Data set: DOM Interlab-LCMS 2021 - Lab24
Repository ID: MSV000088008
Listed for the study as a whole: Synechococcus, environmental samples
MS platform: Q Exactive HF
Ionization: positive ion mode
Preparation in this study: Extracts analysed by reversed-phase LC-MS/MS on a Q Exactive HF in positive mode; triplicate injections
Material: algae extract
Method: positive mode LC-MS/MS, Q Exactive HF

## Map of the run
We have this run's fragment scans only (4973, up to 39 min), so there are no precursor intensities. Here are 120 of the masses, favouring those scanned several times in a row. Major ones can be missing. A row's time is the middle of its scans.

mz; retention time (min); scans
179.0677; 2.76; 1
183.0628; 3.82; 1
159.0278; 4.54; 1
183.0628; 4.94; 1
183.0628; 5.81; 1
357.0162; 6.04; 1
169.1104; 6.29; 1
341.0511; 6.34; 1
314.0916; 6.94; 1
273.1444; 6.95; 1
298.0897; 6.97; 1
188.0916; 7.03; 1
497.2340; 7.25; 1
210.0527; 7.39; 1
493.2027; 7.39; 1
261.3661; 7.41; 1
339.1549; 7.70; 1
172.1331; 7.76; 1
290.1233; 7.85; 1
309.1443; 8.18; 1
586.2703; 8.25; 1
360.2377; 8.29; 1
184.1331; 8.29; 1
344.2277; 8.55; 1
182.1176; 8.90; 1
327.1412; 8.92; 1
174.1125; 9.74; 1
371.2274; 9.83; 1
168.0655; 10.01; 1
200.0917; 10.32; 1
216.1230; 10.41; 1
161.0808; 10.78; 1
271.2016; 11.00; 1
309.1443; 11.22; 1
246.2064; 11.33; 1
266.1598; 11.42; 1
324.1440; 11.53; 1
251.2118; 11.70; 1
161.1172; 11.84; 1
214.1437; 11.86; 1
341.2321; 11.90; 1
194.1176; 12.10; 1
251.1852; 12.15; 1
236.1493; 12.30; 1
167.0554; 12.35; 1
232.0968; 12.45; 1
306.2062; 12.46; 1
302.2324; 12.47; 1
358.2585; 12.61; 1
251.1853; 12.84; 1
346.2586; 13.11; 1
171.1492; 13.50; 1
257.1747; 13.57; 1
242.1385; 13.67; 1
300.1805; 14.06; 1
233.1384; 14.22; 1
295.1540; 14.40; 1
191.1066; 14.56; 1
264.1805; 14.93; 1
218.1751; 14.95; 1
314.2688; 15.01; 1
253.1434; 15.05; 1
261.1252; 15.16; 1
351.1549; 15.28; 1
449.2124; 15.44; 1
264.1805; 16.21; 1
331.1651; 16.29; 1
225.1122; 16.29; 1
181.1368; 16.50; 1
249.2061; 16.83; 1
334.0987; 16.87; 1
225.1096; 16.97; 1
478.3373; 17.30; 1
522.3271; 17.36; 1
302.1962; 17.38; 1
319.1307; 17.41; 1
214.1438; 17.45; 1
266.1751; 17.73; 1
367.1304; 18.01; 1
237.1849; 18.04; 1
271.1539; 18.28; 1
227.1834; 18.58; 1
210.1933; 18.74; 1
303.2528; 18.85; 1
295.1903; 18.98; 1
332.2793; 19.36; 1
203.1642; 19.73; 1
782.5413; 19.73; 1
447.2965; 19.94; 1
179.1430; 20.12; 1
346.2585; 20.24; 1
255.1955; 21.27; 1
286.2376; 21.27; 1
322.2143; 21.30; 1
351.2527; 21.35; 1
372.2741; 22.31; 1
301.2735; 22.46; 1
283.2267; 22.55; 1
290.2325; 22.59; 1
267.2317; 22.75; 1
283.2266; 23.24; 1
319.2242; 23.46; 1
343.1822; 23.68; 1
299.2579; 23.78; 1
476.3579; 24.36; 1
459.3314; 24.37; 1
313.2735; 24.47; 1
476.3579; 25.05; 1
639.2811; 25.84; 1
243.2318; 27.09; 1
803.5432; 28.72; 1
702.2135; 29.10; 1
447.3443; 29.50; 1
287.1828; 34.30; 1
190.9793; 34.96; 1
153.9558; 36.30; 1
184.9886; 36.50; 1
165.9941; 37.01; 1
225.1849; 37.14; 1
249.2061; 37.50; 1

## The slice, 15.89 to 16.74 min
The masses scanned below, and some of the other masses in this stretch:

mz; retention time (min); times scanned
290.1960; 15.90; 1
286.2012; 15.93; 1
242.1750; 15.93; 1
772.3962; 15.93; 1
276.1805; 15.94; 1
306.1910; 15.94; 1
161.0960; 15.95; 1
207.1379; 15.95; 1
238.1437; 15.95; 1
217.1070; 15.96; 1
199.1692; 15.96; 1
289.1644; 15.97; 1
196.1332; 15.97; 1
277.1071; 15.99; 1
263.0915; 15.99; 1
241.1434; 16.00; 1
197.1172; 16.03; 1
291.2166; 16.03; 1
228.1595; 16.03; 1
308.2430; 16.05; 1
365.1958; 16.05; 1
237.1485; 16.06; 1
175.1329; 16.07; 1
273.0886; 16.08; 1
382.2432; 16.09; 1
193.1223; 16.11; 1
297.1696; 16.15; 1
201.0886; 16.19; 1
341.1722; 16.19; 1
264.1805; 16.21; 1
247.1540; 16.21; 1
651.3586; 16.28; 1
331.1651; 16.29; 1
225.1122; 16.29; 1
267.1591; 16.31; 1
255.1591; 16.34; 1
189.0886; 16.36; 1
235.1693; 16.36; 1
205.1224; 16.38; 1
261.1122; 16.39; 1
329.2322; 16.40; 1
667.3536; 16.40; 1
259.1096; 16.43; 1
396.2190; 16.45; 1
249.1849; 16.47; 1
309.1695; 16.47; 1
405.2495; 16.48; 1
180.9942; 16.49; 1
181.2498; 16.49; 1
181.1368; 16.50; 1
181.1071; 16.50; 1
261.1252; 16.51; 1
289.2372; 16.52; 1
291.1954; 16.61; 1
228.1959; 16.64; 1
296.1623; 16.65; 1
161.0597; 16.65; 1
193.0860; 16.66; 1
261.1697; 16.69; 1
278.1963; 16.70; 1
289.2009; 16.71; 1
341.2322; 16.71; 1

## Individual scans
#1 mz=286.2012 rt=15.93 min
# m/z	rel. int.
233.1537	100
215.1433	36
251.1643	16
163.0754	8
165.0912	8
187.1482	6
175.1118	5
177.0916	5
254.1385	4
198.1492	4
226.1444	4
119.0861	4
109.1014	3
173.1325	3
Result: Likely formula C15H24O4 ([M+NH4]+, ion C15H28NO4+). Likely class: Prenol lipids.
Peaks:
  251.1643: C15H23O3+ loss of H2O + NH3
  233.1537: C15H21O2+ loss of 2 H2O + NH3
  215.1433: C15H19O+
  187.1482: C14H19+
  175.1118: C12H15O+

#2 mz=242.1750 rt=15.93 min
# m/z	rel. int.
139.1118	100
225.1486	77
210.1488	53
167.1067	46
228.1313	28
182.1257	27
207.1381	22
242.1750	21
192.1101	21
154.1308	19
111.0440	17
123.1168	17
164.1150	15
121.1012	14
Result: Composition C13H24NO3+; not identified further.
Peaks:
  242.1750: C13H24NO3+ (precursor)
  225.1486: C13H21O3+ loss of NH3
  210.1488: C12H20NO2+ loss of CH4O
  207.1381: C13H19O2+ loss of H2O + NH3
  167.1067: C10H15O2+ loss of C3H9NO
  139.1118: C9H15O+ loss of C4H9NO2
  123.1168: C9H15+ loss of C4H9NO3
  111.0440: C6H7O2+ loss of C7H17NO

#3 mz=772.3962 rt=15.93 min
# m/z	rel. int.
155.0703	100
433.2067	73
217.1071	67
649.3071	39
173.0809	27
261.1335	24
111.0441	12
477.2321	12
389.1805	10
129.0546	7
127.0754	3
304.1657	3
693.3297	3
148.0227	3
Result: Likely formula C34H58O18 ([M+NH4]+, ion C34H62NO18+).
Peaks:
  477.2321: C22H37O11+
  433.2067: C20H33O10+
  389.1805: C18H29O9+
  261.1335: C12H21O6+
  217.1071: C10H17O5+
  173.0809: C8H13O4+
  155.0703: C8H11O3+
  129.0546: C6H9O3+
  111.0441: C6H7O2+

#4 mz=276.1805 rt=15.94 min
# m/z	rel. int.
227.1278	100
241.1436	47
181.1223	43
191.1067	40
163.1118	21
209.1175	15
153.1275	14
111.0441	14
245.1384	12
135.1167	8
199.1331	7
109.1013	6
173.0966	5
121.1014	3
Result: Composition C13H26NO5+; not identified further.
Peaks:
  245.1384: C12H21O5+ loss of CH5N
  241.1436: C13H21O4+ loss of H2O + NH3
  227.1278: C12H19O4+
  209.1175: C12H17O3+
  199.1331: C11H19O3+ loss of C2H7NO2
  191.1067: C12H15O2+
  181.1223: C11H17O2+
  173.0966: C12H13O+
  163.1118: C11H15O+
  153.1275: C10H17O+ loss of C3H9NO4
  135.1167: C10H15+
  111.0441: C6H7O2+
  109.1013: C8H13+ loss of C5H13NO5

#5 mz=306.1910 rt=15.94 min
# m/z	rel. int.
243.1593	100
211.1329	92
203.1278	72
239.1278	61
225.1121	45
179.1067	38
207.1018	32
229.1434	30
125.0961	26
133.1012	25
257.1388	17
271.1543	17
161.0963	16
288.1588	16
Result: Likely formula C14H24O6 ([M+NH4]+, ion C14H28NO6+).
Peaks:
  271.1543: C14H23O5+ loss of H2O + NH3
  257.1388: C13H21O5+
  243.1593: C13H23O4+ loss of CH5NO2
  239.1278: C13H19O4+
  229.1434: C12H21O4+ loss of C2H7NO2
  225.1121: C12H17O4+
  211.1329: C12H19O3+
  207.1018: C12H15O3+
  203.1278: C10H19O4+ loss of C4H9NO2
  179.1067: C11H15O2+
  161.0963: C11H13O+
  133.1012: C10H13+
  125.0961: C8H13O+ loss of C6H15NO5

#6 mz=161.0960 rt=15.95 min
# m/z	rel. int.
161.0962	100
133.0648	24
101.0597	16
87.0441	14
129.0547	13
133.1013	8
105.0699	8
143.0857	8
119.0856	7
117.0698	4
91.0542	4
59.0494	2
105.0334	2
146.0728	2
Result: Composition C11H13O+; not identified further.
Peaks:
  161.0962: C11H13O+ (precursor)
  143.0857: C11H11+ loss of H2O
  133.1013: C10H13+ loss of CO
  133.0648: C9H9O+ loss of C2H4
  119.0856: C9H11+ loss of C2H2O
  117.0698: C9H9+ loss of C2H4O
  105.0699: C8H9+ loss of C3H4O
  105.0334: C7H5O+ loss of C4H8
  91.0542: C7H7+ loss of C4H6O
  59.0494: C3H7O+ loss of C8H6

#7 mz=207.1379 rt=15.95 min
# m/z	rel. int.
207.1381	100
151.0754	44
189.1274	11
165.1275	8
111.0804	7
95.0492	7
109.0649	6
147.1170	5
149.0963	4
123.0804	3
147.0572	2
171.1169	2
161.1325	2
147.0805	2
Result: Composition C13H19O2+; not identified further.
Peaks:
  207.1381: C13H19O2+ (precursor)
  189.1274: C13H17O+ loss of H2O
  171.1169: C13H15+ loss of 2 H2O
  165.1275: C11H17O+ loss of C2H2O
  161.1325: C12H17+ loss of CH2O2
  151.0754: C9H11O2+ loss of C4H8
  149.0963: C10H13O+ loss of C3H6O
  147.1170: C11H15+ loss of C2H4O2
  147.0805: C10H11O+ loss of C3H8O
  123.0804: C8H11O+ loss of C5H8O
  111.0804: C7H11O+ loss of C6H8O
  109.0649: C7H9O+ loss of C6H10O
  95.0492: C6H7O+ loss of C7H12O

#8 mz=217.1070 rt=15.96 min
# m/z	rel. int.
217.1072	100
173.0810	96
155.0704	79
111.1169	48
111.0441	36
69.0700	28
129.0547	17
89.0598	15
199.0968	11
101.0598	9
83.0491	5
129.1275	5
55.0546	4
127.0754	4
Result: Ion formula probably C10H17O5+.
Peaks:
  217.1072: C10H17O5+ (precursor)
  199.0968: C10H15O4+ loss of H2O
  173.0810: C8H13O4+ loss of C2H4O
  155.0704: C8H11O3+ loss of C2H6O2
  129.1275: C8H17O+ loss of C2O4
  129.0547: C6H9O3+ loss of C4H8O2
  127.0754: C7H11O2+ loss of C3H6O3
  111.1169: C8H15+ loss of C2H2O5
  111.0441: C6H7O2+ loss of C4H10O3
  101.0598: C5H9O2+ loss of C5H8O3
  89.0598: C4H9O2+ loss of C6H8O3
  83.0491: C5H7O+ loss of C5H10O4
  69.0700: C5H9+ loss of C5H8O5
  55.0546: C4H7+ loss of C6H10O5

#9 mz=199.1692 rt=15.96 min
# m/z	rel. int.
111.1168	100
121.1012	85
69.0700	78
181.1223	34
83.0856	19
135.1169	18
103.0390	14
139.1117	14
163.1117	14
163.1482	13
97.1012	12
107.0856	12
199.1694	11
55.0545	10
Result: Likely formula C12H22O2 ([M+H]+, ion C12H23O2+).
Peaks:
  199.1694: C12H23O2+ (precursor)
  163.1482: C12H19+ loss of 2 H2O
  139.1117: C9H15O+ loss of C3H8O
  135.1169: C10H15+
  111.1168: C8H15+ loss of C4H8O2
  107.0856: C8H11+
  97.1012: C7H13+ loss of C5H10O2
  83.0856: C6H11+ loss of C6H12O2
  69.0700: C5H9+ loss of C7H14O2
  55.0545: C4H7+ loss of C8H16O2

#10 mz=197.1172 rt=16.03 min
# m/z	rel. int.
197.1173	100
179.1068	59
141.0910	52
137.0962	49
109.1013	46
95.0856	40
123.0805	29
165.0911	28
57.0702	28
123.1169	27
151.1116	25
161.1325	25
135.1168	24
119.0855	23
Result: Likely formula C11H16O3 ([M+H]+, ion C11H17O3+).
Peaks:
  197.1173: C11H17O3+ (precursor)
  179.1068: C11H15O2+ loss of H2O
  165.0911: C10H13O2+ loss of CH4O
  151.1116: C10H15O+ loss of CH2O2
  141.0910: C8H13O2+ loss of C3H4O
  137.0962: C9H13O+ loss of C2H4O2
  135.1168: C10H15+ loss of CH2O3
  123.1169: C9H15+ loss of C2H2O3
  123.0805: C8H11O+ loss of C3H6O2
  119.0855: C9H11+ loss of C2H6O3
  109.1013: C8H13+ loss of C3H4O3
  95.0856: C7H11+ loss of C4H6O3
  57.0702: C4H9+ loss of C7H8O3

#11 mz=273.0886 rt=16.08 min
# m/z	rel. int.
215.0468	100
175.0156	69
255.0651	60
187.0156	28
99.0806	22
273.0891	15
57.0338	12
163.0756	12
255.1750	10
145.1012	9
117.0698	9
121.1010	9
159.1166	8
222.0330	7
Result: Ion formula probably C14H18KO3+. This ion alone may not settle the call.
Peaks:
  273.0891: C14H18KO3+ (precursor)
  215.0468: C11H12KO2+ loss of C3H6O
  187.0156: C9H8KO2+ loss of C5H10O
  175.0156: C8H8KO2+ loss of C6H10O
  163.0756: C10H11O2+ loss of C4H7KO
  159.1166: C12H15+ loss of C2H3KO3
  145.1012: C11H13+ loss of C3H5KO3
  117.0698: C9H9+ loss of C5H9KO3
  99.0806: C6H11O+ loss of C8H7KO2
  57.0338: C3H5O+

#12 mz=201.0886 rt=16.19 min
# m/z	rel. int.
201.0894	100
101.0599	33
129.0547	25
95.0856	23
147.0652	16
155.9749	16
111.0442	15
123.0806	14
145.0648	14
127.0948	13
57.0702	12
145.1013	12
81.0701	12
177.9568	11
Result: Likely formula C11H14O2 ([M+Na]+, ion C11H14NaO2+). This ion alone may not settle the call.
Peaks:
  201.0894: C11H14NaO2+ (precursor)
  145.0648: C10H9O+
  123.0806: C8H11O+ loss of C3H3NaO
  111.0442: C6H7O2+ loss of C5H7Na
  101.0599: C5H9O2+ loss of C6H5Na
  95.0856: C7H11+ loss of C4H3NaO2
  81.0701: C6H9+ loss of C5H5NaO2
  57.0702: C4H9+ loss of C7H5NaO2

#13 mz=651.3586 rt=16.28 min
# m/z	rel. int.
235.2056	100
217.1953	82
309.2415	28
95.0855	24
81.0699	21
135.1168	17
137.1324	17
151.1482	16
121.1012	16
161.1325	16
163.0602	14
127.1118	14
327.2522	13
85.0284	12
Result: Ion formula probably C31H55O14+.
Peaks:
  235.2056: C16H27O+
  217.1953: C16H25+
  163.0602: C6H11O5+
  161.1325: C12H17+
  151.1482: C11H19+
  137.1324: C10H17+
  135.1168: C10H15+
  127.1118: C8H15O+
  95.0855: C7H11+
  85.0284: C4H5O2+
  81.0699: C6H9+

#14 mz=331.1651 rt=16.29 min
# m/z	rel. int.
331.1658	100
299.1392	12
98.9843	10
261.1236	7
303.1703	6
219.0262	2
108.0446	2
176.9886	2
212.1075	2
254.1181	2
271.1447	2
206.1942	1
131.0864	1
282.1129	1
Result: Neutral losses: CO to 303.1703, CH4O to 299.1392, C2H4O2 to 271.1447. Fragments with one fitting formula: 108.0446 C6H6NO+.

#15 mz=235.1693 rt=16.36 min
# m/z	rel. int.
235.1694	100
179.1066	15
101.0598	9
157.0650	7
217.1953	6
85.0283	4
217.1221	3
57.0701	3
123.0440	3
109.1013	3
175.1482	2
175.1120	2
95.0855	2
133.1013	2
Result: Likely formula C15H22O2 ([M+H]+, ion C15H23O2+).
Peaks:
  235.1694: C15H23O2+ (precursor)
  179.1066: C11H15O2+ loss of C4H8
  175.1482: C13H19+ loss of C2H4O2
  175.1120: C12H15O+ loss of C3H8O
  133.1013: C10H13+ loss of C5H10O2
  123.0440: C7H7O2+ loss of C8H16
  109.1013: C8H13+ loss of C7H10O2
  101.0598: C5H9O2+ loss of C10H14
  95.0855: C7H11+ loss of C8H12O2
  85.0283: C4H5O2+ loss of C11H18
  57.0701: C4H9+ loss of C11H14O2
Candidates for C15H22O2 [M+H]+, with the chance of each:
  3,5-Ditert-butyl-4-hydroxybenzaldehyde, CC(C)(C)c1cc(C=O)cc(C(C)(C)C)c1O (27%)
  3,5-Di-tert-butylsalicylaldehyde, CC(C)(C)c1cc(C=O)c(O)c(C(C)(C)C)c1 (7%)
  3,5-Di-tert-butylbenzoic acid, CC(C)(C)c1cc(C(=O)O)cc(C(C)(C)C)c1 (3%)
  none of these (63%)

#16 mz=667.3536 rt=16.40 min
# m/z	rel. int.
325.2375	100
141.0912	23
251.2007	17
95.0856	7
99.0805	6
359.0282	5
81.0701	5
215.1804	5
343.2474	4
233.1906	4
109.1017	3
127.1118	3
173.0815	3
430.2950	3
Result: Fragments with one fitting formula: 141.0912 C8H13O2+, 99.0805 C6H11O+, 95.0856 C7H11+.

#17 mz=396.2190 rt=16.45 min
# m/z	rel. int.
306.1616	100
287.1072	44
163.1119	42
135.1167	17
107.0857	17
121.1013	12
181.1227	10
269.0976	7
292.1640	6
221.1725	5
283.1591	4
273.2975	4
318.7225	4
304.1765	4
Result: Fragments with one fitting formula: 163.1119 C11H15O+, 135.1167 C10H15+, 107.0857 C8H11+.

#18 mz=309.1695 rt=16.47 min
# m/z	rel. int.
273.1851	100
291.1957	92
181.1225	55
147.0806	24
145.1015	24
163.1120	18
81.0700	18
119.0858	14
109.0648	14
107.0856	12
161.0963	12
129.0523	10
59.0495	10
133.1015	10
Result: Composition C17H25O5+; not identified further. A better scan would help confirm this.
Peaks:
  181.1225: C11H17O2+ loss of C6H8O3
  163.1120: C11H15O+ loss of C6H10O4
  161.0963: C11H13O+ loss of C6H12O4
  147.0806: C10H11O+ loss of C7H14O4
  145.1015: C11H13+ loss of C6H12O5
  133.1015: C10H13+ loss of C7H12O5
  119.0858: C9H11+ loss of C8H14O5
  109.0648: C7H9O+
  107.0856: C8H11+
  81.0700: C6H9+
  59.0495: C3H7O+

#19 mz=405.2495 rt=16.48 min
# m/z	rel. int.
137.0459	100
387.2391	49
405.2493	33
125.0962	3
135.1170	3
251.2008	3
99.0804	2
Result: Likely formula C21H32N4O4 ([M+H]+, ion C21H33N4O4+).
Peaks:
  405.2493: C21H33N4O4+ (precursor)
  387.2391: C21H31N4O3+ loss of H2O
  137.0459: C5H5N4O+
Candidates for C21H32N4O4 [M+H]+, with the chance of each:
  O=C(O)CCCCCCCCCCCCCCC(=O)n1cnc2c(=O)[nH]cnc21 (in silico) (7%)
  CCCCCCC(C(=O)CCCCCCCC(=O)O)n1cnc2c(=O)[nH]cnc21 (in silico) (3%)
  none of these (90%)

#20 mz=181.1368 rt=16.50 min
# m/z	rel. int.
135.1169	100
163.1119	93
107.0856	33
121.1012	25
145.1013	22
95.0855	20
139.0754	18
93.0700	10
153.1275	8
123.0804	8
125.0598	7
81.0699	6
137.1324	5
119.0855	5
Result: No annotation.

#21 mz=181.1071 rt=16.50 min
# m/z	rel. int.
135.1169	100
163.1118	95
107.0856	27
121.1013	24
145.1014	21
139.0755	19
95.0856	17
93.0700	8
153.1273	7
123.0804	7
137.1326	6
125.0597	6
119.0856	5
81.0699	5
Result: Unassigned.

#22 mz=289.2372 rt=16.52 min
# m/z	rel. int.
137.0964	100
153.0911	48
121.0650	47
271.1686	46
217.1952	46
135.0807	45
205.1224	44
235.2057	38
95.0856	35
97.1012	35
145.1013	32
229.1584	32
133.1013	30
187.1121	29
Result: Likely formula C16H32O4 ([M+H]+, ion C16H33O4+).
Peaks:
  235.2057: C16H27O+ loss of 3 H2O
  217.1952: C16H25+
  153.0911: C9H13O2+
  145.1013: C11H13+
  137.0964: C9H13O+
  135.0807: C9H11O+
  133.1013: C10H13+
  121.0650: C8H9O+
  97.1012: C7H13+ loss of C9H20O4
  95.0856: C7H11+

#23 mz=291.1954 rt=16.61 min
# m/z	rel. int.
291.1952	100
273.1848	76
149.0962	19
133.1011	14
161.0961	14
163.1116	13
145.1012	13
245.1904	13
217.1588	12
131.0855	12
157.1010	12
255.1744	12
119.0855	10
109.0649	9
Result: Level 3: related to the [M+H-H2O]+ ion of Walleminone, C=C1CC(O)C(O)C(C)C(=O)CC2C1CC2(C)C, with +C3H4O (+56.0262 Da). That gives C18H27O3+. The scaffold is a hypothesis.
Peaks:
  291.1952: C18H27O3+ (precursor)
  273.1848: C18H25O2+ loss of H2O
  255.1744: C18H23O+ loss of 2 H2O
  245.1904: C17H25O+ loss of CH2O2
  217.1588: C15H21O+ loss of C3H6O2
  163.1116: C11H15O+ loss of C7H12O2
  161.0961: C11H13O+ loss of C7H14O2
  157.1010: C12H13+ loss of C6H14O3
  149.0962: C10H13O+ loss of C8H14O2
  145.1012: C11H13+ loss of C7H14O3
  133.1011: C10H13+ loss of C8H14O3
  131.0855: C10H11+ loss of C8H16O3
  119.0855: C9H11+ loss of C9H16O3
  109.0649: C7H9O+ loss of C11H18O2

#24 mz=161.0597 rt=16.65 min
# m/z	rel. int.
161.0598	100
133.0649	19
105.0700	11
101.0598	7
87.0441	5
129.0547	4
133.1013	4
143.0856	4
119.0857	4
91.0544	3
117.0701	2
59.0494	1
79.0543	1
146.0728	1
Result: Composition C10H9O2+; not identified further.
Peaks:
  161.0598: C10H9O2+ (precursor)
  133.0649: C9H9O+ loss of CO
  117.0701: C9H9+ loss of CO2
  105.0700: C8H9+ loss of C2O2
  91.0544: C7H7+ loss of C3H2O2
  79.0543: C6H7+ loss of C4H2O2

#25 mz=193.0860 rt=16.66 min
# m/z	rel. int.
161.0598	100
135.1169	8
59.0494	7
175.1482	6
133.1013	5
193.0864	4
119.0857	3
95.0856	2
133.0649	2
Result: Composition C11H13O3+; not identified further.
Peaks:
  193.0864: C11H13O3+ (precursor)
  161.0598: C10H9O2+ loss of CH4O
  59.0494: C3H7O+ loss of C8H6O2

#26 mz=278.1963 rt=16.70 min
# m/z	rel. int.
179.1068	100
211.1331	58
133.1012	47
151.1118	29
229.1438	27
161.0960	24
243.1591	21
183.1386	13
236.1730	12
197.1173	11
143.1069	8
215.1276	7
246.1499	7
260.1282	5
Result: Likely formula C13H24O5 ([M+NH4]+, ion C13H28NO5+).
Peaks:
  243.1591: C13H23O4+ loss of H2O + NH3
  229.1438: C12H21O4+
  215.1276: C11H19O4+
  211.1331: C12H19O3+
  197.1173: C11H17O3+
  183.1386: C11H19O2+
  179.1068: C11H15O2+
  161.0960: C11H13O+
  151.1118: C10H15O+
  143.1069: C8H15O2+ loss of C5H13NO3
  133.1012: C10H13+

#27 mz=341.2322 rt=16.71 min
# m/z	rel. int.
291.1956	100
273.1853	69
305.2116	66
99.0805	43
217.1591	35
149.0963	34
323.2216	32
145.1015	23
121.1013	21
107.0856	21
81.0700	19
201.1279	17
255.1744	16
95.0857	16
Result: Likely formula C19H32O5 ([M+H]+, ion C19H33O5+).
Peaks:
  323.2216: C19H31O4+ loss of H2O
  305.2116: C19H29O3+ loss of 2 H2O
  291.1956: C18H27O3+
  273.1853: C18H25O2+
  255.1744: C18H23O+
  149.0963: C10H13O+ loss of C9H20O4
  145.1015: C11H13+
  107.0856: C8H11+
  99.0805: C6H11O+
  95.0857: C7H11+
  81.0700: C6H9+

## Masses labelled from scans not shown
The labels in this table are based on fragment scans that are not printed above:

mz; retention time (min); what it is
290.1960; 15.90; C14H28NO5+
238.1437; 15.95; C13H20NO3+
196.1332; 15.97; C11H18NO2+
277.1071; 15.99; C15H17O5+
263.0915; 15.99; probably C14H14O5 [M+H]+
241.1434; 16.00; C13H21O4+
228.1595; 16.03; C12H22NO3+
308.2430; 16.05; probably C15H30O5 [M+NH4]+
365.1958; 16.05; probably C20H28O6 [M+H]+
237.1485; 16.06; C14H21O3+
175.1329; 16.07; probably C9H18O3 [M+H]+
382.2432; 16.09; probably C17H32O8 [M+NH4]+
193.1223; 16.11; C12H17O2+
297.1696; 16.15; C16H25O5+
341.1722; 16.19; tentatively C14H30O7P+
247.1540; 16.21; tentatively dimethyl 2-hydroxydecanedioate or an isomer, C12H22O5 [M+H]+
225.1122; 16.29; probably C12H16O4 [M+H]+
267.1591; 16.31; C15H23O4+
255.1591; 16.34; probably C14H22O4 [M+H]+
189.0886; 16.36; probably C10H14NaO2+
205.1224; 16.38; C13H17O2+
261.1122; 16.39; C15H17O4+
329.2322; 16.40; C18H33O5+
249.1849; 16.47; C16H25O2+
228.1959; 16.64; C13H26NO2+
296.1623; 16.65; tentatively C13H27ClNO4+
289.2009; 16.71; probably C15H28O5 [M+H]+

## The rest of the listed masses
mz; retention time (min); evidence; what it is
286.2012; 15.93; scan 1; probably C15H24O4 [M+NH4]+
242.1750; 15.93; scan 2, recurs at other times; C13H24NO3+ (perhaps background, or a peak's tail)
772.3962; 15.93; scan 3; probably C34H58O18 [M+NH4]+
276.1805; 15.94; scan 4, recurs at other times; C13H26NO5+ (perhaps background, or a peak's tail)
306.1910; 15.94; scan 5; probably C14H24O6 [M+NH4]+
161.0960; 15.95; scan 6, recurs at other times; C11H13O+ (perhaps background, or a peak's tail)
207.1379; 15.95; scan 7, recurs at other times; C13H19O2+ (perhaps background, or a peak's tail)
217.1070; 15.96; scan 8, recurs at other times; tentatively C10H17O5+ (perhaps background, or a peak's tail)
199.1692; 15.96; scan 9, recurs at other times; probably C12H22O2 [M+H]+ (perhaps background, or a peak's tail)
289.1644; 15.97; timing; probably [M+H]+ of the molecule that gives 306.1910 (C14H24O6)
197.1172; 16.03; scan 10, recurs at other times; probably C11H16O3 [M+H]+ (perhaps background, or a peak's tail)
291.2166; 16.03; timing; probably [M+H]+ of the molecule that gives 308.2430 (C15H30O5)
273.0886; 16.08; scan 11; tentatively C14H18KO3+
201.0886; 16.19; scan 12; probably C11H14O2 [M+Na]+
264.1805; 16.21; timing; probably [M+NH4]+ of the molecule that gives 247.1540 (tentatively dimethyl 2-hydroxydecanedioate or an isomer)
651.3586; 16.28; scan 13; tentatively C31H55O14+
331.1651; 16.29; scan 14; unlabelled
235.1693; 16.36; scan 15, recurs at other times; probably C15H22O2 [M+H]+ (perhaps background, or a peak's tail)
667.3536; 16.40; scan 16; unlabelled
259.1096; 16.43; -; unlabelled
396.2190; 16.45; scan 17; unlabelled
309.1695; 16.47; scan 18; probably C17H25O5+
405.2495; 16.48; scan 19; probably C21H32N4O4 [M+H]+
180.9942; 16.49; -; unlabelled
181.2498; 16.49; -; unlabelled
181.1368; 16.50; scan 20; unlabelled
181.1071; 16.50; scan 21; unlabelled
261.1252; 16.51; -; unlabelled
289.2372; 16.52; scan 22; probably C16H32O4 [M+H]+
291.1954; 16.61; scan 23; C18H27O3+
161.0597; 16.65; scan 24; C10H9O2+
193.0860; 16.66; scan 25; C11H13O3+
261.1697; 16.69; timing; probably [M+H]+ of the molecule that gives 278.1963 (C13H24O5)
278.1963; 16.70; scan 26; probably C13H24O5 [M+NH4]+
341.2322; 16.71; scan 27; probably C19H32O5 [M+H]+

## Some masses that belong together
- At 15.94 min, 2 masses probably come from one molecule, C14H24O6: 306.1910 [M+NH4]+ and 289.1644 [M+H]+.
- At 16.05 min, 2 masses probably come from one molecule, C15H30O5: 308.2430 [M+NH4]+ and 291.2166 [M+H]+.
- At 16.21 min, 2 masses probably come from one molecule, tentatively dimethyl 2-hydroxydecanedioate or an isomer (C12H22O5): 247.1540 [M+H]+ and 264.1805 [M+NH4]+.
- At 16.70 min, 2 masses probably come from one molecule, C13H24O5: 278.1963 [M+NH4]+ and 261.1697 [M+H]+.